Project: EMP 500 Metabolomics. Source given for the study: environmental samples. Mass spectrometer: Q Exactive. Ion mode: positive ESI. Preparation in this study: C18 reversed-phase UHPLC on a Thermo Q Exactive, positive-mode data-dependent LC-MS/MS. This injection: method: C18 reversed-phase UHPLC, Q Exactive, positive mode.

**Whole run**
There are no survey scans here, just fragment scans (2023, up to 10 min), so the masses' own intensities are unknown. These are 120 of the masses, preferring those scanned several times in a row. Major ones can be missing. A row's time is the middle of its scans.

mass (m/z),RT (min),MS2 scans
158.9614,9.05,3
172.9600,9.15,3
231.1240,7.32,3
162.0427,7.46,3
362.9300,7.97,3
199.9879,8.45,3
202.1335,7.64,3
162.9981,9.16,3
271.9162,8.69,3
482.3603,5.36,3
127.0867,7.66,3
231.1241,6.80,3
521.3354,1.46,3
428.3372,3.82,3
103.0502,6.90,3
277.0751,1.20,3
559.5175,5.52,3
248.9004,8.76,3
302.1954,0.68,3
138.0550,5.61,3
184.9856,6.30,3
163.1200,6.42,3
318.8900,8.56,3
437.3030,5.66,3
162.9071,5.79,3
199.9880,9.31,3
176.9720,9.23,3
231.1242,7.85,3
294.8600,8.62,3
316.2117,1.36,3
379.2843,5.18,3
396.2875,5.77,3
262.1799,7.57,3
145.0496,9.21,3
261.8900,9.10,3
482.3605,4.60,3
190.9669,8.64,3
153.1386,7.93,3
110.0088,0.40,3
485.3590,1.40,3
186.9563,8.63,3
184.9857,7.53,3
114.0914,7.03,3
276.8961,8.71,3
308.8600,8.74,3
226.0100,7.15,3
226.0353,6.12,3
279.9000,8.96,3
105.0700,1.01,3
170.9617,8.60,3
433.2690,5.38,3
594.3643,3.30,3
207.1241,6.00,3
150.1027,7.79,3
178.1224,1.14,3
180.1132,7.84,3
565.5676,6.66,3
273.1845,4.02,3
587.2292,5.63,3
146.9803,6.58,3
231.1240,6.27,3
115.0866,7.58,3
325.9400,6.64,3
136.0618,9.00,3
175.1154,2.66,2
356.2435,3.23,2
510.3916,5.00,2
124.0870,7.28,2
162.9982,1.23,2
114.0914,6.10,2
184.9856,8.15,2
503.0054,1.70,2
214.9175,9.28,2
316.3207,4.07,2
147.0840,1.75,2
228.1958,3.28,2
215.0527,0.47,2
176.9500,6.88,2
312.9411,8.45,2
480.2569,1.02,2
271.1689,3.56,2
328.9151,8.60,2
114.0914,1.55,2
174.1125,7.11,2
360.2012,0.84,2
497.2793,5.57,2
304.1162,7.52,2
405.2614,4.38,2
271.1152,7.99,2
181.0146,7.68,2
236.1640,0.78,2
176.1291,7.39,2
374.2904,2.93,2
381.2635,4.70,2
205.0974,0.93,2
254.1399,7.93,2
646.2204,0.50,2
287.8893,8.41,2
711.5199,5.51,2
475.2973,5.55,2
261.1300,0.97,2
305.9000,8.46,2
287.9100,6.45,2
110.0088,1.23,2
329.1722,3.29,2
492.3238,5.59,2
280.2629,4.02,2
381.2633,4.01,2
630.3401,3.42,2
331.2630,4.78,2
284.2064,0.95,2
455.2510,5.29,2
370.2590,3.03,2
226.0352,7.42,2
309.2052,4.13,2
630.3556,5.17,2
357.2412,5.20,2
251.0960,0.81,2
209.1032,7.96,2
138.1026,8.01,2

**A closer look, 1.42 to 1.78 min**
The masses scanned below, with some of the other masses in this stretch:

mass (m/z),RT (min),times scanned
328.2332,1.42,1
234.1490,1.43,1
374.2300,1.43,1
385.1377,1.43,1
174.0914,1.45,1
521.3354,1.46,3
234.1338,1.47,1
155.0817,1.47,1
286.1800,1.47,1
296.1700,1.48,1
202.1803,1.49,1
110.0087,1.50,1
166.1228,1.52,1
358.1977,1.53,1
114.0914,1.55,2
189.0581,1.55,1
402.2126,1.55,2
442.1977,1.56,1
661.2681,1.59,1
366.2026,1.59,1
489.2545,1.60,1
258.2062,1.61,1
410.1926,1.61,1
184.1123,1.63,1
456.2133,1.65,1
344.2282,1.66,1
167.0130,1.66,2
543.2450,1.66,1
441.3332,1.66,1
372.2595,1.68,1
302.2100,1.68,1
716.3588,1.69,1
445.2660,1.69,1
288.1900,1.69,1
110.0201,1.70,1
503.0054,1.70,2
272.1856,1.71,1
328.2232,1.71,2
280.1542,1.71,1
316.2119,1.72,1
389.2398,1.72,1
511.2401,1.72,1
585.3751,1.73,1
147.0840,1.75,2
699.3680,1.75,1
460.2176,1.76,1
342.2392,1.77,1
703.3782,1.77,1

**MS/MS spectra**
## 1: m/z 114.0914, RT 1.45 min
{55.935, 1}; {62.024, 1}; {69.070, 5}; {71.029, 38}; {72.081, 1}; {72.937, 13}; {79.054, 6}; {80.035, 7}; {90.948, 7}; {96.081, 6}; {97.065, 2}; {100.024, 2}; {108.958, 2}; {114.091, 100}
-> Tentative composition C6H12NO+.

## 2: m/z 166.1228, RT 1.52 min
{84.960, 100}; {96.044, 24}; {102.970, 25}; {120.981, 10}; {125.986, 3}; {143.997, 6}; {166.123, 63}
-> Tentative composition C10H16NO+. A better scan would help confirm this. Some main peaks are unassigned, so the spectrum may be mixed.

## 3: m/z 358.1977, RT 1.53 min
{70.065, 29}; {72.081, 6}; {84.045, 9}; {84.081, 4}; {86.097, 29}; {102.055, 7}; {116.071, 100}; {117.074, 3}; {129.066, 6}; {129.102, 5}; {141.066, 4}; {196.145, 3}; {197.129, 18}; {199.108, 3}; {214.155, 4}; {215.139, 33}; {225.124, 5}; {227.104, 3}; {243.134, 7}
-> Ion C16H28N3O6+, likely [M+H]+ of C16H27N3O6; structure open.
Peak assignments: 70.065: C4H8N+ | 72.081: C4H10N+ | 84.045: C4H6NO+ | 86.097: C5H12N+ | 102.055: C4H8NO2+ | 116.071: C5H10NO2+ | 129.066: C5H9N2O2+ | 129.102: C6H13N2O+ | 197.129: C10H17N2O2+ | 215.139: C10H19N2O3+ | 225.124: C11H17N2O3+ | 243.134: C11H19N2O4+
Possible structures for C16H27N3O6 [M+H]+ (probability): Glu-Leu-Pro, CC(C)CC(NC(=O)C(N)CCC(=O)O)C(=O)N1CCCC1C(=O)O 9% | Ile-Glu-Pro, CCC(C)C(N)C(=O)NC(CCC(=O)O)C(=O)N1CCCC1C(=O)O 5% | Leu-Glu-Pro, CC(C)CC(N)C(=O)NC(CCC(=O)O)C(=O)N1CCCC1C(=O)O 4% | Glu-Ile-Pro, CCC(C)C(NC(=O)C(N)CCC(=O)O)C(=O)N1CCCC1C(=O)O 3% | not listed 79%

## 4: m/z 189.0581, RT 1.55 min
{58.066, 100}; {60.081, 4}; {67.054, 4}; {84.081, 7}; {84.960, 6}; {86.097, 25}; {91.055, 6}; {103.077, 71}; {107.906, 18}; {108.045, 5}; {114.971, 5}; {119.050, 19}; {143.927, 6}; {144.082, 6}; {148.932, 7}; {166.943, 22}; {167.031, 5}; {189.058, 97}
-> Formula: undetermined. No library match.

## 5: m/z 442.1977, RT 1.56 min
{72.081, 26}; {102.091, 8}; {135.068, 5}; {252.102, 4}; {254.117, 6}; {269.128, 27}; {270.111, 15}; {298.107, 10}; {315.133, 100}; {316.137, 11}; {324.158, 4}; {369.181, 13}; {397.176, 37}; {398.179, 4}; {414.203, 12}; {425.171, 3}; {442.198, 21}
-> Ion C23H28N3O6+, likely [M+H]+ of C23H27N3O6; structure open.
Peak assignments: 72.081: C4H10N+ | 102.091: C5H12NO+ | 252.102: C16H14NO2+ | 254.117: C16H16NO2+ | 269.128: C16H17N2O2+ | 270.111: C13H18O6+• | 298.107: C17H16NO4+ | 315.133: C17H19N2O4+ | 369.181: C21H25N2O4+ | 397.176: C22H25N2O5+ | 414.203: C22H28N3O5+ | 442.198: C23H28N3O6+ (precursor)
Possible structures for C23H27N3O6 [M+H]+ (probability): CC(C)C1NC(=O)C(N)Cc2ccc(O)c(c2)Oc2ccc(cc2)CC(C(=O)O)NC1=O (in silico) 17% | CCCC1NC(=O)C(N)Cc2ccc(O)c(c2)Oc2ccc(cc2)CC(C(=O)O)NC1=O (in silico) 3% | not listed 80%

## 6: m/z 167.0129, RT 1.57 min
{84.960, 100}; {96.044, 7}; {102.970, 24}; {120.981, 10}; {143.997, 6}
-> Likely inorganic or metal-containing ion.

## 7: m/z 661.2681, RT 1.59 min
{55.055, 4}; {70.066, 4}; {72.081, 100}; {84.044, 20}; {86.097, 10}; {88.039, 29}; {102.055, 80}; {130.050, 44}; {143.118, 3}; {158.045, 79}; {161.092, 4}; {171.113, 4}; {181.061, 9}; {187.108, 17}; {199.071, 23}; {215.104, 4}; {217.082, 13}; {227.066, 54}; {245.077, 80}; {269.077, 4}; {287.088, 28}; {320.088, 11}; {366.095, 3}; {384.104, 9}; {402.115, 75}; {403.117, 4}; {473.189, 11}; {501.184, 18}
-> Low-mass fragments fit 130.050 C5H8NO3+, 102.055 C4H8NO2+, 88.039 C3H6NO2+, 86.097 C5H12N+, 84.044 C4H6NO+, 72.081 C4H10N+. Often a marker: 84.044 (glutamate or glutamine fragment); isomers are possible. Formula: undetermined. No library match.

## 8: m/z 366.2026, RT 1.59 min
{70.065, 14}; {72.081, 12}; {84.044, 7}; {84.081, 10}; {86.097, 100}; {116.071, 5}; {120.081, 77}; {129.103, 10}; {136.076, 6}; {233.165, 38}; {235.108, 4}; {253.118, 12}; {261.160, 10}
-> Tentatively Phe-Leu-Ser, CC(C)CC(NC(=O)C(N)Cc1ccccc1)C(=O)NC(CO)C(=O)O or a related isomer (C18H27N3O5, [M+H]+).
Peak assignments: 70.065: C4H8N+ | 72.081: C4H10N+ | 84.044: C4H6NO+ | 84.081: C5H10N+ | 86.097: C5H12N+ | 116.071: C5H10NO2+ | 120.081: C8H10N+ | 129.103: C6H13N2O+ | 136.076: C8H10NO+ | 233.165: C14H21N2O+ | 235.108: C12H15N2O3+ | 253.118: C12H17N2O4+ | 261.160: C15H21N2O2+
Possible structures for C18H27N3O5 [M+H]+ (probability): Phe-Ile-Ser, CCC(C)C(NC(=O)C(N)Cc1ccccc1)C(=O)NC(CO)C(=O)O 17% | Phe-Leu-Ser, CC(C)CC(NC(=O)C(N)Cc1ccccc1)C(=O)NC(CO)C(=O)O 17% | Leu-Phe-Ser, CC(C)CC(N)C(=O)NC(Cc1ccccc1)C(=O)NC(CO)C(=O)O 3% | not listed 63%

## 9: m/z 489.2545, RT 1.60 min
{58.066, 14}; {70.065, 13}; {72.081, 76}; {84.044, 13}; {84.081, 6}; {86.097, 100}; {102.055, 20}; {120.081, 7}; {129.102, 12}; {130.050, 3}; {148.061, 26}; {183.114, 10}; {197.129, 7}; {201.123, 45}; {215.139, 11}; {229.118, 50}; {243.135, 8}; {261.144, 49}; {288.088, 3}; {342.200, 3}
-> Ion C21H37N4O9+, likely [M+H]+ of C21H36N4O9; structure open. Likely class: Polypeptides.
Peak assignments: 58.066: C3H8N+ | 70.065: C4H8N+ | 72.081: C4H10N+ | 84.044: C4H6NO+ | 84.081: C5H10N+ | 86.097: C5H12N+ | 102.055: C4H8NO2+ | 120.081: C8H10N+ | 129.102: C6H13N2O+ | 148.061: C5H10NO4+ | 183.114: C9H15N2O2+ | 197.129: C10H17N2O2+ | 201.123: C9H17N2O3+ | 215.139: C10H19N2O3+ | 229.118: C10H17N2O4+ | 243.135: C11H19N2O4+ | 261.144: C11H21N2O5+

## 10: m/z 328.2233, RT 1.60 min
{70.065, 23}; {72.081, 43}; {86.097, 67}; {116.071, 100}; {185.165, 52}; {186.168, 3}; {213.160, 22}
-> Ion C16H30N3O4+, likely [M+H]+ of C16H29N3O4; structure open. Likely class: Carboxylic acids and derivatives.
Peak assignments: 70.065: C4H8N+ | 72.081: C4H10N+ | 86.097: C5H12N+ | 116.071: C5H10NO2+ | 185.165: C10H21N2O+ | 213.160: C11H21N2O2+
Possible structures for C16H29N3O4 [M+H]+ (probability): Ile-Val-Pro, CCC(C)C(N)C(=O)NC(C(=O)N1CCCC1C(=O)O)C(C)C 10% | Val-Ile-Pro, CCC(C)C(NC(=O)C(N)C(C)C)C(=O)N1CCCC1C(=O)O 8% | Leu-Val-Pro, CC(C)CC(N)C(=O)NC(C(=O)N1CCCC1C(=O)O)C(C)C 6% | Val-Leu-Pro, CC(C)CC(NC(=O)C(N)C(C)C)C(=O)N1CCCC1C(=O)O 4% | not listed 72%

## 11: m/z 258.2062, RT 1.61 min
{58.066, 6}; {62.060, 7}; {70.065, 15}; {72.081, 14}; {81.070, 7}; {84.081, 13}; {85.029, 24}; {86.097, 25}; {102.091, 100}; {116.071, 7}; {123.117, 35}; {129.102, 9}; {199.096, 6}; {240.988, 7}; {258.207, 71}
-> Ion C14H28NO3+, likely [M+H]+ of C14H27NO3; structure open.
Peak assignments: 58.066: C3H8N+ | 62.060: C2H8NO+ | 70.065: C4H8N+ | 72.081: C4H10N+ | 81.070: C6H9+ | 84.081: C5H10N+ | 85.029: C4H5O2+ | 86.097: C5H12N+ | 102.091: C5H12NO+ | 116.071: C5H10NO2+ | 123.117: C9H15+ | 258.207: C14H28NO3+ (precursor)

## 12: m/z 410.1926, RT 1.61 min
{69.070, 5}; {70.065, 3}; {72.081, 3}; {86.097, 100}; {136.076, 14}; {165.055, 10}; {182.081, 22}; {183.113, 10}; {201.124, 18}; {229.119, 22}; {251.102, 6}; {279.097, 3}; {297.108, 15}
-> Tentatively Ile-Asp-Tyr, CCC(C)C(N)C(=O)NC(CC(=O)O)C(=O)NC(Cc1ccc(O)cc1)C(=O)O or a related isomer (C19H27N3O7, [M+H]+). Likely class: Polypeptides.
Peak assignments: 69.070: C5H9+ | 86.097: C5H12N+ | 136.076: C8H10NO+ | 165.055: C9H9O3+ | 182.081: C9H12NO3+ | 183.113: C9H15N2O2+ | 201.124: C9H17N2O3+ | 229.119: C10H17N2O4+ | 251.102: C12H15N2O4+ | 297.108: C13H17N2O6+
Possible structures for C19H27N3O7 [M+H]+ (probability): Ile-Asp-Tyr, CCC(C)C(N)C(=O)NC(CC(=O)O)C(=O)NC(Cc1ccc(O)cc1)C(=O)O 37% | Leu-Asp-Tyr, CC(C)CC(N)C(=O)NC(CC(=O)O)C(=O)NC(Cc1ccc(O)cc1)C(=O)O 8% | not listed 55%

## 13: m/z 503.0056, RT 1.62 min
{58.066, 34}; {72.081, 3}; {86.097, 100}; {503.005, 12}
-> Low-mass fragments fit 86.097 C5H12N+, 58.066 C3H8N+. Often a marker: 86.097 (leucine or isoleucine immonium); isomers are possible. Ranked ion formulas (unconfirmed): C17H15N2O12S2+, score 0.61. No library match.

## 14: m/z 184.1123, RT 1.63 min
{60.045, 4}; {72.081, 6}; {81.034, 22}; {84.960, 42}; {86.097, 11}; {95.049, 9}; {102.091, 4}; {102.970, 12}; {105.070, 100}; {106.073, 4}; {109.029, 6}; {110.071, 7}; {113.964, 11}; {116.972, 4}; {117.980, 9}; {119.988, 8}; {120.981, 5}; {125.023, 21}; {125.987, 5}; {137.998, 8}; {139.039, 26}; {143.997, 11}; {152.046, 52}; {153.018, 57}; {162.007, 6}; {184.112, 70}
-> Tentative composition C13H14N+. A better scan would help confirm this. Some main peaks are unassigned, so the spectrum may be mixed.

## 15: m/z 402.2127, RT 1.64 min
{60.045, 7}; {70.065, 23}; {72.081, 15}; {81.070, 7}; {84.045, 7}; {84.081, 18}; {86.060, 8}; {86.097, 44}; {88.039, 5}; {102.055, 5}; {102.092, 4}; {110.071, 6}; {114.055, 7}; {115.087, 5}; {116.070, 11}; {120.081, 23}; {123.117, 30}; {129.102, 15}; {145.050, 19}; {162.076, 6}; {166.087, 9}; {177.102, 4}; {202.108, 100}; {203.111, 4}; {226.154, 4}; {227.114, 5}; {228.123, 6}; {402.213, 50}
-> Tentative composition C19H32NO8+. A better scan would help confirm this.
Peak assignments: 60.045: C2H6NO+ | 70.065: C4H8N+ | 72.081: C4H10N+ | 81.070: C6H9+ | 84.045: C4H6NO+ | 84.081: C5H10N+ | 86.060: C4H8NO+ | 86.097: C5H12N+ | 88.039: C3H6NO2+ | 102.055: C4H8NO2+ | 102.092: C5H12NO+ | 114.055: C5H8NO2+ | 116.070: C5H10NO2+ | 120.081: C8H10N+ | 123.117: C9H15+ | 145.050: C6H9O4+ | 162.076: C6H12NO4+ | 166.087: C9H12NO2+ | 202.108: C9H16NO4+ | 228.123: C11H18NO4+ | 402.213: C19H32NO8+ (precursor)

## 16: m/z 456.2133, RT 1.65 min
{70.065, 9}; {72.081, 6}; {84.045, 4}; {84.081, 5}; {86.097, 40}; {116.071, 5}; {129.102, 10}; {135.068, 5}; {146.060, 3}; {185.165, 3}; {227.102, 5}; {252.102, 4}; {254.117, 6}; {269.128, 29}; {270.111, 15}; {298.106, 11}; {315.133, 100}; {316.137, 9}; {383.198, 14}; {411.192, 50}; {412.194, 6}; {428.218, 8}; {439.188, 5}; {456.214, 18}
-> Tentatively Renieramide, CC(C)CC1NC(=O)C(N)Cc2ccc(O)c(c2)Oc2ccc(cc2)CC(C(=O)O)NC1=O or a related isomer (C24H29N3O6, [M+H]+).
Peak assignments: 70.065: C4H8N+ | 72.081: C4H10N+ | 84.081: C5H10N+ | 86.097: C5H12N+ | 116.071: C5H10NO2+ | 129.102: C6H13N2O+ | 227.102: C10H15N2O4+ | 252.102: C16H14NO2+ | 254.117: C16H16NO2+ | 269.128: C16H17N2O2+ | 270.111: C13H18O6+• | 298.106: C17H16NO4+ | 315.133: C17H19N2O4+ | 383.198: C22H27N2O4+ | 411.192: C23H27N2O5+ | 428.218: C23H30N3O5+ | 439.188: C24H27N2O6+ | 456.214: C24H30N3O6+ (precursor)

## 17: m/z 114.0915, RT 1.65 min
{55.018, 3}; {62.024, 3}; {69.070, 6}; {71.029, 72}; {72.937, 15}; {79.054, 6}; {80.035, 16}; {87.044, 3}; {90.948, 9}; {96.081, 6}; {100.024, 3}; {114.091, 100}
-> Tentative composition C6H12NO+. Some main peaks are unassigned, so the spectrum may be mixed.

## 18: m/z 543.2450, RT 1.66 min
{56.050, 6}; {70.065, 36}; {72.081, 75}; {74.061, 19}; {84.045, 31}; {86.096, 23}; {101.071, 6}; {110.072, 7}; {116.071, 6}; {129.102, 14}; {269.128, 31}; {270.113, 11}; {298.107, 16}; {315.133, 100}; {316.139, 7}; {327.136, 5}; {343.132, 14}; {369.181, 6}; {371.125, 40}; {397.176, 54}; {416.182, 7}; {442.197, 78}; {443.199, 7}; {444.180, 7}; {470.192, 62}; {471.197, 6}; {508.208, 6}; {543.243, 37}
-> Low-mass fragments fit 129.102 C6H13N2O+, 116.071 C5H10NO2+, 101.071 C4H9N2O+, 86.096 C5H12N+, 84.045 C4H6NO+, 74.061 C3H8NO+, 72.081 C4H10N+, 70.065 C4H8N+, 56.050 C3H6N+. Often a marker: 86.096 (leucine or isoleucine immonium), 84.045 (glutamate or glutamine fragment), 70.065 (proline immonium); isomers are possible. Formula: undetermined. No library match.

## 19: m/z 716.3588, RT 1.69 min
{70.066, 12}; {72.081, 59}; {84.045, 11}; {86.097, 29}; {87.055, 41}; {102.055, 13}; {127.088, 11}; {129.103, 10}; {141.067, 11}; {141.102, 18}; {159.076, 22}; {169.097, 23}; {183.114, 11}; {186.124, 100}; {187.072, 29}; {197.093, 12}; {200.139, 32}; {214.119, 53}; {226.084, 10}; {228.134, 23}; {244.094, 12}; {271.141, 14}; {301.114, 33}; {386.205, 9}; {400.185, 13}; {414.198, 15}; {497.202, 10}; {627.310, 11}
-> Low-mass fragments fit 159.076 C6H11N2O3+, 129.103 C6H13N2O+, 127.088 C6H11N2O+, 102.055 C4H8NO2+, 87.055 C3H7N2O+, 86.097 C5H12N+, 84.045 C4H6NO+, 72.081 C4H10N+, 70.066 C4H8N+. Ranked ion formulas (unconfirmed): C33H54N3O14+, score 0.08. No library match.

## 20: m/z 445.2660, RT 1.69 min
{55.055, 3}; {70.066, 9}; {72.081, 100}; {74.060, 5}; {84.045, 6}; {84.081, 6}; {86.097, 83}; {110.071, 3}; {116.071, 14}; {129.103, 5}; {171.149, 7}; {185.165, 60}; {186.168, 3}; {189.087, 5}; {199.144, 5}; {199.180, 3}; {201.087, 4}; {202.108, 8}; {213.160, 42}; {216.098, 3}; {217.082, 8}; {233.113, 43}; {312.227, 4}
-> Ion C20H37N4O7+, likely [M+H]+ of C20H36N4O7; structure open.
Peak assignments: 70.066: C4H8N+ | 72.081: C4H10N+ | 74.060: C3H8NO+ | 84.045: C4H6NO+ | 84.081: C5H10N+ | 86.097: C5H12N+ | 116.071: C5H10NO2+ | 129.103: C6H13N2O+ | 171.149: C9H19N2O+ | 185.165: C10H21N2O+ | 189.087: C7H13N2O4+ | 199.144: C10H19N2O2+ | 202.108: C9H16NO4+ | 213.160: C11H21N2O2+ | 217.082: C8H13N2O5+ | 233.113: C9H17N2O5+ | 312.227: C16H30N3O3+
Possible structures for C20H36N4O7 [M+H]+ (probability): CC(C)CC(N)C(=O)NC(C(=O)NC(C(=O)NC(CC(=O)O)C(=O)O)C(C)C)C(C)C (in silico) 9% | CC(C)CC(NC(=O)C(N)C(C)C)C(=O)NC(C(=O)NC(CC(=O)O)C(=O)O)C(C)C (in silico) 4% | not listed 87%

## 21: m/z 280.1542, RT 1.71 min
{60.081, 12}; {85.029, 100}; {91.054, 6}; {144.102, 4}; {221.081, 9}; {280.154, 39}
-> Level 2: Phenylacetyl-carnitine | C15H22NO4 | [M]+ | C[N+](C)(C)CC(CC(=O)O)OC(=O)Cc1ccccc1.
Peak assignments: 60.081: C3H10N+ protonated trimethylamine | 85.029: C4H5O2+ acylcarnitine marker | 91.054: C7H7+ benzyl/tropylium | 144.102: C7H14NO2+ | 221.081: C12H13O4+ (*CC(CC(=O)O)OC(=O)Cc1ccccc1) | 280.154: C15H22NO4+ (precursor)

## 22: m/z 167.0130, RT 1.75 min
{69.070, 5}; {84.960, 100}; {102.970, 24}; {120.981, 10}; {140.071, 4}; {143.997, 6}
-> Likely inorganic or metal-containing ion.

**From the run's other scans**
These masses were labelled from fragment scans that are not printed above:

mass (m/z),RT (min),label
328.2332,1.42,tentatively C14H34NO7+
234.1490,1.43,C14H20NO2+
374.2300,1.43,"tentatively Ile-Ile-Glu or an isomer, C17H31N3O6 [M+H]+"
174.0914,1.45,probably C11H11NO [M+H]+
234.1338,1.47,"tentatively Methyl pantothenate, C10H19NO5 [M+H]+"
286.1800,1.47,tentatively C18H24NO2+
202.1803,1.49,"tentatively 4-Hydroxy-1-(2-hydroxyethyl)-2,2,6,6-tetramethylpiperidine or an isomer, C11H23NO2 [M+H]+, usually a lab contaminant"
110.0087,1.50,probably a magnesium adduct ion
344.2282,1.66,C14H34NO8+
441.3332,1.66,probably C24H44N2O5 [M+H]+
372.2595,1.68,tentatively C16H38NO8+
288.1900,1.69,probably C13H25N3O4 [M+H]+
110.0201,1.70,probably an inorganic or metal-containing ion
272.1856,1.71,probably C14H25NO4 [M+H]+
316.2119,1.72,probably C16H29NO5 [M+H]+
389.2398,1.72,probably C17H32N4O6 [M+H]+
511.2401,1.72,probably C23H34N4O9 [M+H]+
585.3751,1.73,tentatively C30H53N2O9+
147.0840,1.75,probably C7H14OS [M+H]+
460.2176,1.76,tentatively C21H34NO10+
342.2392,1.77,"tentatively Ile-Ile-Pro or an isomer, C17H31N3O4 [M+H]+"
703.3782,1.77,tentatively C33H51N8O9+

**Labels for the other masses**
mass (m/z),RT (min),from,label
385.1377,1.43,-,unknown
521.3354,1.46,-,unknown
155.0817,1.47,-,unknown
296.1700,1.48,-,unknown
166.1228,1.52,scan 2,tentatively C10H16NO+ (the spectrum may be mixed)
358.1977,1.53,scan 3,probably C16H27N3O6 [M+H]+
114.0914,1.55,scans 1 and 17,tentatively C6H12NO+
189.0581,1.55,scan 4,unknown
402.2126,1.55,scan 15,tentatively C19H32NO8+
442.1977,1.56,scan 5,probably C23H27N3O6 [M+H]+
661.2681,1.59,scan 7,unknown
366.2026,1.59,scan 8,"tentatively Phe-Leu-Ser or an isomer, C18H27N3O5 [M+H]+"
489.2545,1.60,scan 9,probably C21H36N4O9 [M+H]+
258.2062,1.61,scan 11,probably C14H27NO3 [M+H]+
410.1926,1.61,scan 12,"tentatively Ile-Asp-Tyr or an isomer, C19H27N3O7 [M+H]+"
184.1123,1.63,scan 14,tentatively C13H14N+ (the spectrum may be mixed)
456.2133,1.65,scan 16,"tentatively Renieramide or an isomer, C24H29N3O6 [M+H]+"
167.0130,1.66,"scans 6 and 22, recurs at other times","probably an inorganic or metal-containing ion (perhaps background, or a peak's tail)"
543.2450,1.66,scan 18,unknown
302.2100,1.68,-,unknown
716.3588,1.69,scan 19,unknown
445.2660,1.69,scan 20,probably C20H36N4O7 [M+H]+
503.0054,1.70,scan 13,unknown
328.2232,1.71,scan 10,probably C16H29N3O4 [M+H]+
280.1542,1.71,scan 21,"putatively Phenylacetyl-carnitine, C15H22NO4 [M]+"
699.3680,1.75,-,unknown